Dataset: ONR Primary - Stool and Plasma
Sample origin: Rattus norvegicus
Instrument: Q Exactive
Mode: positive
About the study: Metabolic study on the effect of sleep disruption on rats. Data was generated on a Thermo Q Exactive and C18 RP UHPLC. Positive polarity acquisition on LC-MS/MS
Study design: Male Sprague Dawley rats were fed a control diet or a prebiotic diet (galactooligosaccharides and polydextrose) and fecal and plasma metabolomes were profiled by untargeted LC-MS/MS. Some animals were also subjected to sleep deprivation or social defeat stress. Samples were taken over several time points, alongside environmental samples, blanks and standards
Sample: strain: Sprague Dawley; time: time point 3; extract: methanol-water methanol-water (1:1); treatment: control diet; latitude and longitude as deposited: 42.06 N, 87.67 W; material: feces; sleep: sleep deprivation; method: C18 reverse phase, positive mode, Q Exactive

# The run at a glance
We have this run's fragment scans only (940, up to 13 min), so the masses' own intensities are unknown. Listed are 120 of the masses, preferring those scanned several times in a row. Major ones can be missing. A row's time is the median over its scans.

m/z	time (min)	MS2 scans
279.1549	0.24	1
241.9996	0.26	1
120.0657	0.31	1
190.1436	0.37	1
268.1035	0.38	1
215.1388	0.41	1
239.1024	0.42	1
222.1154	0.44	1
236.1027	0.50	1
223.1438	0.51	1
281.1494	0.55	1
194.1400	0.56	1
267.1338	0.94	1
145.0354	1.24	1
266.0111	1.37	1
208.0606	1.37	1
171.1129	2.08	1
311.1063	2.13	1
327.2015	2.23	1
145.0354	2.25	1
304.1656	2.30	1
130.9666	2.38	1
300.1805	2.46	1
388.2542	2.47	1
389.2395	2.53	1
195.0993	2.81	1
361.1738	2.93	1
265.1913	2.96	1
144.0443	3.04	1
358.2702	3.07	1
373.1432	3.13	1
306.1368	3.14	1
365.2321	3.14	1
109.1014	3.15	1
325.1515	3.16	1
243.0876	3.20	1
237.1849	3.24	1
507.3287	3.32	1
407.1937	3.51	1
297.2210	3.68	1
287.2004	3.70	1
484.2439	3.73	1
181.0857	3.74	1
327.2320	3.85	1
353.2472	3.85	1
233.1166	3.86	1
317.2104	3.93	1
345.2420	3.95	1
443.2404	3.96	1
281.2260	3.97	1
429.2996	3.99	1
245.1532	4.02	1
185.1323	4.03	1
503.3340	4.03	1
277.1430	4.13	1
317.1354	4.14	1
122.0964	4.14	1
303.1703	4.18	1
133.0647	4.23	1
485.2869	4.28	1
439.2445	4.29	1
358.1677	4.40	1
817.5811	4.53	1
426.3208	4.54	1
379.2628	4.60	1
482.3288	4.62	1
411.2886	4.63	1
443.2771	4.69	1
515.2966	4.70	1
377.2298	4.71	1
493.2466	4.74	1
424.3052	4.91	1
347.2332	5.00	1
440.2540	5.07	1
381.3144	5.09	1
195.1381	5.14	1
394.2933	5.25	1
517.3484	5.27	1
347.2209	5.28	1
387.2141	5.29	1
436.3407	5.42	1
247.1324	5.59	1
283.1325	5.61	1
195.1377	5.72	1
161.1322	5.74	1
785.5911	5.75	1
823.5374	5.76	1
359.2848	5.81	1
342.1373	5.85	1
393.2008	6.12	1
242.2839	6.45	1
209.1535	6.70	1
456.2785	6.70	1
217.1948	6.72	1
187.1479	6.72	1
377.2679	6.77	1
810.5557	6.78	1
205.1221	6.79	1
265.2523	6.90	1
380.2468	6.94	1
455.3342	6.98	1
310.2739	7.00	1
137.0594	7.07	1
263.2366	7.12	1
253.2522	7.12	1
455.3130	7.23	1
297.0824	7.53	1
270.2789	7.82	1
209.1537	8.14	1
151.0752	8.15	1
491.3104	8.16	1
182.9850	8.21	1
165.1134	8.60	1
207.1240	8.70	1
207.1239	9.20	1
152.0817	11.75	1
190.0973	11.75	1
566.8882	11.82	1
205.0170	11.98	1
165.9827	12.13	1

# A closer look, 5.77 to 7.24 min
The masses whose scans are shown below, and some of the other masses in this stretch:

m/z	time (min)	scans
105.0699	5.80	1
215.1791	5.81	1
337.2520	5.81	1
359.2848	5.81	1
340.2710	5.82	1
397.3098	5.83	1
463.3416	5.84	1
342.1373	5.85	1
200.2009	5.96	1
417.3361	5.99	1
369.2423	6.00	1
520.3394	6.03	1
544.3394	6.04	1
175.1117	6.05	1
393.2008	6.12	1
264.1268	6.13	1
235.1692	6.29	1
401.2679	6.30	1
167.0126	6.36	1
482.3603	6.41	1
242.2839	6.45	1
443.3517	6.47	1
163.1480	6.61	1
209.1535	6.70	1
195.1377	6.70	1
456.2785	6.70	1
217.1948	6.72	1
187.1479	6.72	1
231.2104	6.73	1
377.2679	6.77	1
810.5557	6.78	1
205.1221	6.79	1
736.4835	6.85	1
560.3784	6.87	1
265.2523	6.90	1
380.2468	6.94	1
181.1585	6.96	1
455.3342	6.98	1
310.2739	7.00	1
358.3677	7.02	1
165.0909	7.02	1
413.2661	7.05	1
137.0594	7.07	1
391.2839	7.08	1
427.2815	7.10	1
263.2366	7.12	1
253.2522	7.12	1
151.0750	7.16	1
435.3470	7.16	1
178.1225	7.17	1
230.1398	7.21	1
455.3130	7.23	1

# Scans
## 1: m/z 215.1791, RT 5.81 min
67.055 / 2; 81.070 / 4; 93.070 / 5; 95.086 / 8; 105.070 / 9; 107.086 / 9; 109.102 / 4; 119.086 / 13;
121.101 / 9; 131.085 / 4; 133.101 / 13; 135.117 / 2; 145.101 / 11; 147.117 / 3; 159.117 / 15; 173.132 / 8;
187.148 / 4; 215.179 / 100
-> Composition C16H23+; not identified further.
Peak formulas, by exact mass: 215.179 C16H23+ (precursor); 187.148 C14H19+ loss of C2H4; 173.132 C13H17+ loss of C3H6; 159.117 C12H15+ loss of C4H8; 147.117 C11H15+ loss of C5H8; 145.101 C11H13+ loss of C5H10; 135.117 C10H15+ loss of C6H8; 133.101 C10H13+ loss of C6H10; 131.085 C10H11+ loss of C6H12; 121.101 C9H13+ loss of C7H10; 119.086 C9H11+ loss of C7H12; 109.102 C8H13+; 107.086 C8H11+; 105.070 C8H9+; 95.086 C7H11+; 93.070 C7H9+; 81.070 C6H9+; 67.055 C5H7+

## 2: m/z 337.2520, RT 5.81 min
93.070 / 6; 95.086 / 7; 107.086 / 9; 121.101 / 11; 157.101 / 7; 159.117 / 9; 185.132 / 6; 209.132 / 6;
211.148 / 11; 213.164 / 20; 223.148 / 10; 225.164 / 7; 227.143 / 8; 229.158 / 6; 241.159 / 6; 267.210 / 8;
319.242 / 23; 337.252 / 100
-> Composition C24H33O+; not identified further.
Peak formulas, by exact mass: 337.252 C24H33O+ (precursor); 319.242 C24H31+ loss of H2O; 267.210 C20H27+ loss of C4H6O; 241.159 C17H21O+ loss of C7H12; 229.158 C16H21O+; 227.143 C16H19O+; 225.164 C17H21+; 223.148 C17H19+; 213.164 C16H21+; 211.148 C16H19+; 209.132 C16H17+; 185.132 C14H17+; 159.117 C12H15+; 157.101 C12H13+; 121.101 C9H13+; 107.086 C8H11+; 95.086 C7H11+; 93.070 C7H9+

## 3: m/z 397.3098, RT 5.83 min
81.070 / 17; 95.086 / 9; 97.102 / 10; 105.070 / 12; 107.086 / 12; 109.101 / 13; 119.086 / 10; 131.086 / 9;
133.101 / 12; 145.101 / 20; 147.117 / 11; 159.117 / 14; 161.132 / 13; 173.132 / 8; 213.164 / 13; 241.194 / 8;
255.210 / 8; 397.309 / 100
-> Composition C27H41O2+; not identified further.
Peak formulas, by exact mass: 397.309 C27H41O2+ (precursor); 255.210 C19H27+; 213.164 C16H21+; 173.132 C13H17+; 161.132 C12H17+; 159.117 C12H15+; 147.117 C11H15+; 145.101 C11H13+; 133.101 C10H13+; 131.086 C10H11+; 119.086 C9H11+; 109.101 C8H13+; 107.086 C8H11+; 105.070 C8H9+; 97.102 C7H13+; 95.086 C7H11+; 81.070 C6H9+

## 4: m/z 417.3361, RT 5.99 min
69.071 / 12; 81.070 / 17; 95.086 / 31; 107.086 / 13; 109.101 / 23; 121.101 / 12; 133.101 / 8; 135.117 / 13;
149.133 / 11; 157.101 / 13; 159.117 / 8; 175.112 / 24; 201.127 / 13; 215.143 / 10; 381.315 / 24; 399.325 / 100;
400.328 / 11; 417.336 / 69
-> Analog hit: cholestan-6-oxo-3,5-diol (LMST01010126) | CC(C)CCCC(C)C1CCC2C3CC(=O)C4(O)CC(O)CCC4(C)C3CCC12C | [M+H-H2O]+ | delta +15.9949 | +O. That gives C27H45O3+. Most simply an extra oxygen (hydroxylated or oxidized form), position undetermined. Treat the relationship as a lead only.
Peak formulas, by exact mass: 417.336 C27H45O3+ (precursor); 399.325 C27H43O2+ loss of H2O; 381.315 C27H41O+ loss of 2 H2O; 215.143 C15H19O+; 201.127 C14H17O+; 175.112 C12H15O+; 159.117 C12H15+; 157.101 C12H13+; 149.133 C11H17+; 135.117 C10H15+; 133.101 C10H13+; 121.101 C9H13+; 109.101 C8H13+; 107.086 C8H11+; 95.086 C7H11+; 81.070 C6H9+; 69.071 C5H9+

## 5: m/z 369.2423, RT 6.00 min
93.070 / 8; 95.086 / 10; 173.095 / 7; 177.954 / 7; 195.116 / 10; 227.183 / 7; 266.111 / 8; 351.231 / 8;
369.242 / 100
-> Composition C24H33O3+; not identified further.
Candidates, with the chance of each: CCC1CC2=C(CCC(=O)C2)C2CCC3(CC)C(CCC34C=CC(=O)O4)C12 as [M+H]+ (0.21); 2beta,3beta-Dihydroxy-6-oxo-5alpha-chol-7-en-24-oic acid, CC(CCC(=O)O)C1CCC2C3=CC(=O)C4CC(O)C(O)CC4(C)C3CCC21C as [M+H-2H2O]+ (0.03); other (0.76)
Peak formulas, by exact mass: 369.242 C24H33O3+ (precursor); 351.231 C24H31O2+ loss of H2O; 195.116 C15H15+; 95.086 C7H11+; 93.070 C7H9+

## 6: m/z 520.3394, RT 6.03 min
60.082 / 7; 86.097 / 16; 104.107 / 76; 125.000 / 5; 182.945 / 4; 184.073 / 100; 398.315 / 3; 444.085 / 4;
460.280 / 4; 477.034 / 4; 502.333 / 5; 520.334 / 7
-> lysophosphatidylcholine; LPC 18:2; C26H50NO7P; [M+H]+. The chain is known only by its carbons and double bonds.
Peak formulas, by exact mass: 520.334 C26H51NO7P+ (precursor); 184.073 C5H15NO4P+; 125.000 C2H6O4P+; 104.107 C5H14NO+; 86.097 C5H12N+; 60.082 C3H10N+

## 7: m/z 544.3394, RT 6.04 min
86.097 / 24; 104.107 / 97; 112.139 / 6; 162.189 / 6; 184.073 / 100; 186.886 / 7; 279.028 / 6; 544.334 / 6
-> LPC 20:4, C28H50NO7P, [M+H]+; lysophosphatidylcholine by its class-specific fragments. Double-bond position and branching are not determined.
Peak formulas, by exact mass: 544.334 C28H51NO7P+ (precursor); 184.073 C5H15NO4P+; 104.107 C5H14NO+; 86.097 C5H12N+

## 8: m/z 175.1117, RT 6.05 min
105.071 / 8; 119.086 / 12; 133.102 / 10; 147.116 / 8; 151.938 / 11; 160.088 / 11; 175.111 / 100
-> Composition C12H15O+; not identified further.
Peak formulas, by exact mass: 175.111 C12H15O+ (precursor); 160.088 C11H12O+•; 147.116 C11H15+ loss of CO; 133.102 C10H13+ loss of C2H2O; 119.086 C9H11+ loss of C3H4O; 105.071 C8H9+ loss of C4H6O

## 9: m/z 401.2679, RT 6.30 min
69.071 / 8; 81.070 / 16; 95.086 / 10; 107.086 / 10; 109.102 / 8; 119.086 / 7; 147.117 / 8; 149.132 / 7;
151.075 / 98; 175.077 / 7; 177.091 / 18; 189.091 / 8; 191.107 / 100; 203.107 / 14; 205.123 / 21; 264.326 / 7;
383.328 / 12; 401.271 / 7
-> Ion C25H37O4+, likely [M+H]+ of C25H36O4; structure open. Class: Prenol lipids.
Candidates for C25H36O4 [M+H]+, with the chance of each: 11'-carboxy-gamma-tocotrienol, CC(=CCCC1(C)CCc2cc(O)c(C)c(C)c2O1)CCC=C(C)CCC(=O)O (0.57); other (0.43)
Peak formulas, by exact mass: 401.271 C25H37O4+ (precursor); 205.123 C13H17O2+; 203.107 C13H15O2+; 191.107 C12H15O2+; 189.091 C12H13O2+; 177.091 C11H13O2+; 151.075 C9H11O2+; 149.132 C11H17+; 147.117 C11H15+; 119.086 C9H11+; 109.102 C8H13+; 107.086 C8H11+; 95.086 C7H11+; 81.070 C6H9+; 69.071 C5H9+

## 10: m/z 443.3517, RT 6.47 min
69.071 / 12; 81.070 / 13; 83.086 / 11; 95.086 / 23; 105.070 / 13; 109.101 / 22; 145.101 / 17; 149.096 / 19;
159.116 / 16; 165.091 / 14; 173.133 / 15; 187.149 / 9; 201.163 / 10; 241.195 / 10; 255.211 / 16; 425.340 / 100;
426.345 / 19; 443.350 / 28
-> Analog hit: 7alpha-Hydroxycholesterol | CC(C)CCCC(C)C1CCC2C3C(O)C=C4CC(O)CCC4(C)C3CCC12C | [M+H-H2O]+ | delta +58.0055 | +C2H2O2. Ion formula C29H47O3+. The formula is firmer than the structure.
Peak formulas, by exact mass: 443.350 C29H47O3+ (precursor); 425.340 C29H45O2+ loss of H2O; 255.211 C19H27+; 241.195 C18H25+; 201.163 C15H21+; 187.149 C14H19+; 173.133 C13H17+; 165.091 C10H13O2+; 159.116 C12H15+; 145.101 C11H13+; 109.101 C8H13+; 105.070 C8H9+; 95.086 C7H11+; 83.086 C6H11+; 81.070 C6H9+; 69.071 C5H9+

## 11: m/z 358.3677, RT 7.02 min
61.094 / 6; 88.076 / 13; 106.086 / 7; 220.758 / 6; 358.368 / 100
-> Composition C22H48NO2+; not identified further.
Peak formulas, by exact mass: 358.368 C22H48NO2+ (precursor); 106.086 C4H12NO2+; 88.076 C4H10NO+

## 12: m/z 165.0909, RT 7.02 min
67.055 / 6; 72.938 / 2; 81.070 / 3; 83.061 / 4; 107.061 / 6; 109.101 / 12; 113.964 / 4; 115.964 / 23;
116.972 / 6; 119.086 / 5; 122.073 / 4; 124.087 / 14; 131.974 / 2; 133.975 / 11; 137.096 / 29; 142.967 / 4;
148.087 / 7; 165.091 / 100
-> Tentative composition C10H13O2+.

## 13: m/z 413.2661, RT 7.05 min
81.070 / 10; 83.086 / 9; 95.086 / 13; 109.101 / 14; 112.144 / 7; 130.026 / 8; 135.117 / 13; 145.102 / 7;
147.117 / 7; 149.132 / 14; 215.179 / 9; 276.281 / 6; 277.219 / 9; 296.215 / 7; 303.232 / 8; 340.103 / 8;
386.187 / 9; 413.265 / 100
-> Tentative composition C24H38NaO4+.
Peak formulas, by exact mass: 413.265 C24H38NaO4+ (precursor); 303.232 C20H31O2+; 215.179 C16H23+; 149.132 C11H17+; 147.117 C11H15+; 145.102 C11H13+; 135.117 C10H15+; 109.101 C8H13+; 95.086 C7H11+; 83.086 C6H11+; 81.070 C6H9+

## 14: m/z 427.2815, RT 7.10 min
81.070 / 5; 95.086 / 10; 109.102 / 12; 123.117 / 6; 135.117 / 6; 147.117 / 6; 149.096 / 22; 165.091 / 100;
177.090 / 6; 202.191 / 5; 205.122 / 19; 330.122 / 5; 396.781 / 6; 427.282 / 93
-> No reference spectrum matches. Ranked ion formulas (unconfirmed): C25H40NaO4+, score 0.18. By mass alone: 149.096 C10H13O+, 147.117 C11H15+, 135.117 C10H15+, 123.117 C9H15+, 109.102 C8H13+, 95.086 C7H11+, 81.070 C6H9+.

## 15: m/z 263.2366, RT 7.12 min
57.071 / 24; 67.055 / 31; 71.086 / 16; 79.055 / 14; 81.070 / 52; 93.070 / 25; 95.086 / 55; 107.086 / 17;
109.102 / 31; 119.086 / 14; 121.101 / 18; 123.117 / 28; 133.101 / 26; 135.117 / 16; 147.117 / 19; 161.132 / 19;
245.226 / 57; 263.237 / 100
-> Composition C18H31O+; not identified further. Class: Fatty Acyls.
Peak formulas, by exact mass: 263.237 C18H31O+ (precursor); 245.226 C18H29+ loss of H2O; 161.132 C12H17+; 147.117 C11H15+; 135.117 C10H15+; 133.101 C10H13+; 123.117 C9H15+; 121.101 C9H13+; 119.086 C9H11+; 109.102 C8H13+; 107.086 C8H11+; 95.086 C7H11+; 93.070 C7H9+; 81.070 C6H9+; 79.055 C6H7+; 71.086 C5H11+; 67.055 C5H7+; 57.071 C4H9+

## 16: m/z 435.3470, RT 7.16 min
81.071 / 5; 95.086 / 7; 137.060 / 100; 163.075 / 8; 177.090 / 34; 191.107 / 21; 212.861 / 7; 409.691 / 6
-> Ion C27H47O4+, likely [M+H]+ of C27H46O4; structure open.
Candidates for C27H46O4 [M+H]+, with the chance of each: [16]-Gingerol, CCCCCCCCCCCCCCCC(O)CC(=O)CCc1ccc(O)c(OC)c1 (0.35); Cc1cc(O)cc2c1OC(C)(CCCC(C)CCCC(C)CCCC(CO)CO)CC2 (0.05); other (0.60)
Peak formulas, by exact mass: 191.107 C12H15O2+; 177.090 C11H13O2+; 163.075 C10H11O2+; 137.060 C8H9O2+; 95.086 C7H11+; 81.071 C6H9+

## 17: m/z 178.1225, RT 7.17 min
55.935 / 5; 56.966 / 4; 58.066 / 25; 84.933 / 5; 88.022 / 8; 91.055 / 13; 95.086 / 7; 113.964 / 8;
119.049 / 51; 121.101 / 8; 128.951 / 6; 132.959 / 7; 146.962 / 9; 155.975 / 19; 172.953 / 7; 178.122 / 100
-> Composition C11H16NO+; not identified further. This scan alone may not settle the call.
Candidates for C11H16NO [M]+, with the chance of each: (2-formylphenyl)methyl-trimethylazanium, C[N+](C)(C)Cc1ccccc1C=O (0.25); trimethyl(phenacyl)azanium, C[N+](C)(C)CC(=O)c1ccccc1 (0.15); (3-formylphenyl)methyl-trimethylazanium, C[N+](C)(C)Cc1cccc(C=O)c1 (0.09); (4-formylphenyl)methyl-trimethylazanium, C[N+](C)(C)Cc1ccc(C=O)cc1 (0.06); other (0.45)
Peak formulas, by exact mass: 178.122 C11H16NO+ (precursor); 121.101 C9H13+ loss of C2H3NO; 119.049 C8H7O+ loss of C3H9N; 95.086 C7H11+ loss of C4H5NO; 91.055 C7H7+ loss of C4H9NO; 58.066 C3H8N+

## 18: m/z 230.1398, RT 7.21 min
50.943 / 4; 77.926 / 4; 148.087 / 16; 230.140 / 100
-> Ion C12H16N5+, likely [M+H]+ of C12H15N5; structure open.
Peak formulas, by exact mass: 230.140 C12H16N5+ (precursor); 148.087 C8H10N3+ loss of C4H6N2

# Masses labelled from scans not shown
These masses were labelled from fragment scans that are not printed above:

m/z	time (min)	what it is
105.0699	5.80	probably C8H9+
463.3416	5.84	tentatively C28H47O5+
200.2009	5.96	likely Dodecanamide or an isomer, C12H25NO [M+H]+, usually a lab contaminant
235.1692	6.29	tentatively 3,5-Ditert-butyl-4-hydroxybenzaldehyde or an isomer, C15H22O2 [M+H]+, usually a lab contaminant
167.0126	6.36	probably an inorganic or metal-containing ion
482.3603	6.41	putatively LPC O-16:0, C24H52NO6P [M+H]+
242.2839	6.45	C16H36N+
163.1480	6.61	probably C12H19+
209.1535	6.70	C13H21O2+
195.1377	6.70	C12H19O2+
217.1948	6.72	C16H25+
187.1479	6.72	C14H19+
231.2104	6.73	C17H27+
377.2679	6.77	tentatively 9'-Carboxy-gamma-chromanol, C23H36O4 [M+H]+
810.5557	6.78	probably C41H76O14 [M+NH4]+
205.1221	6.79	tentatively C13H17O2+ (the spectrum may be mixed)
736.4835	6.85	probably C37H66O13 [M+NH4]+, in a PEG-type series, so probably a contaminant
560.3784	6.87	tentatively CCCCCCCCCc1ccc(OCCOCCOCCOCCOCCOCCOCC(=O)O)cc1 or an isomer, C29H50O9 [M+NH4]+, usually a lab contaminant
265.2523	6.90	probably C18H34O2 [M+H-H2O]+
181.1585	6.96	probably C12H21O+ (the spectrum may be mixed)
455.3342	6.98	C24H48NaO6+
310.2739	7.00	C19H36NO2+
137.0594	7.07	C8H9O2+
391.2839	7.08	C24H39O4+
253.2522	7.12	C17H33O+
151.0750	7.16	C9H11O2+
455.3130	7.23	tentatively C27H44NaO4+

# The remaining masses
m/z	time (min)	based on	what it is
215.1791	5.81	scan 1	C16H23+
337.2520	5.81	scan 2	C24H33O+
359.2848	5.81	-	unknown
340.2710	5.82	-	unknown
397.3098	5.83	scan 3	C27H41O2+
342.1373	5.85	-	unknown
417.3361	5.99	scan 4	C27H45O3+
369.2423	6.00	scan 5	C24H33O3+
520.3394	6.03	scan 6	LPC 18:2, C26H50NO7P [M+H]+
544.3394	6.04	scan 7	LPC 20:4, C28H50NO7P [M+H]+
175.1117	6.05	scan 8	C12H15O+
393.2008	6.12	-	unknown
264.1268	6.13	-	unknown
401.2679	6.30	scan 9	probably C25H36O4 [M+H]+
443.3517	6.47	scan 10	C29H47O3+
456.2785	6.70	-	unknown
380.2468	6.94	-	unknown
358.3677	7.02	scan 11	C22H48NO2+
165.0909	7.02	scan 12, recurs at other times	tentatively C10H13O2+ (perhaps background, or a peak's tail)
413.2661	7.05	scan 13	tentatively C24H38NaO4+
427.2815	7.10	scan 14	unknown
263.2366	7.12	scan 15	C18H31O+
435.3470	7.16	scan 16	probably C27H46O4 [M+H]+
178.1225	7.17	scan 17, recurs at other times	probably C11H16NO+ (perhaps background, or a peak's tail)
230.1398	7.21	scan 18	probably C12H15N5 [M+H]+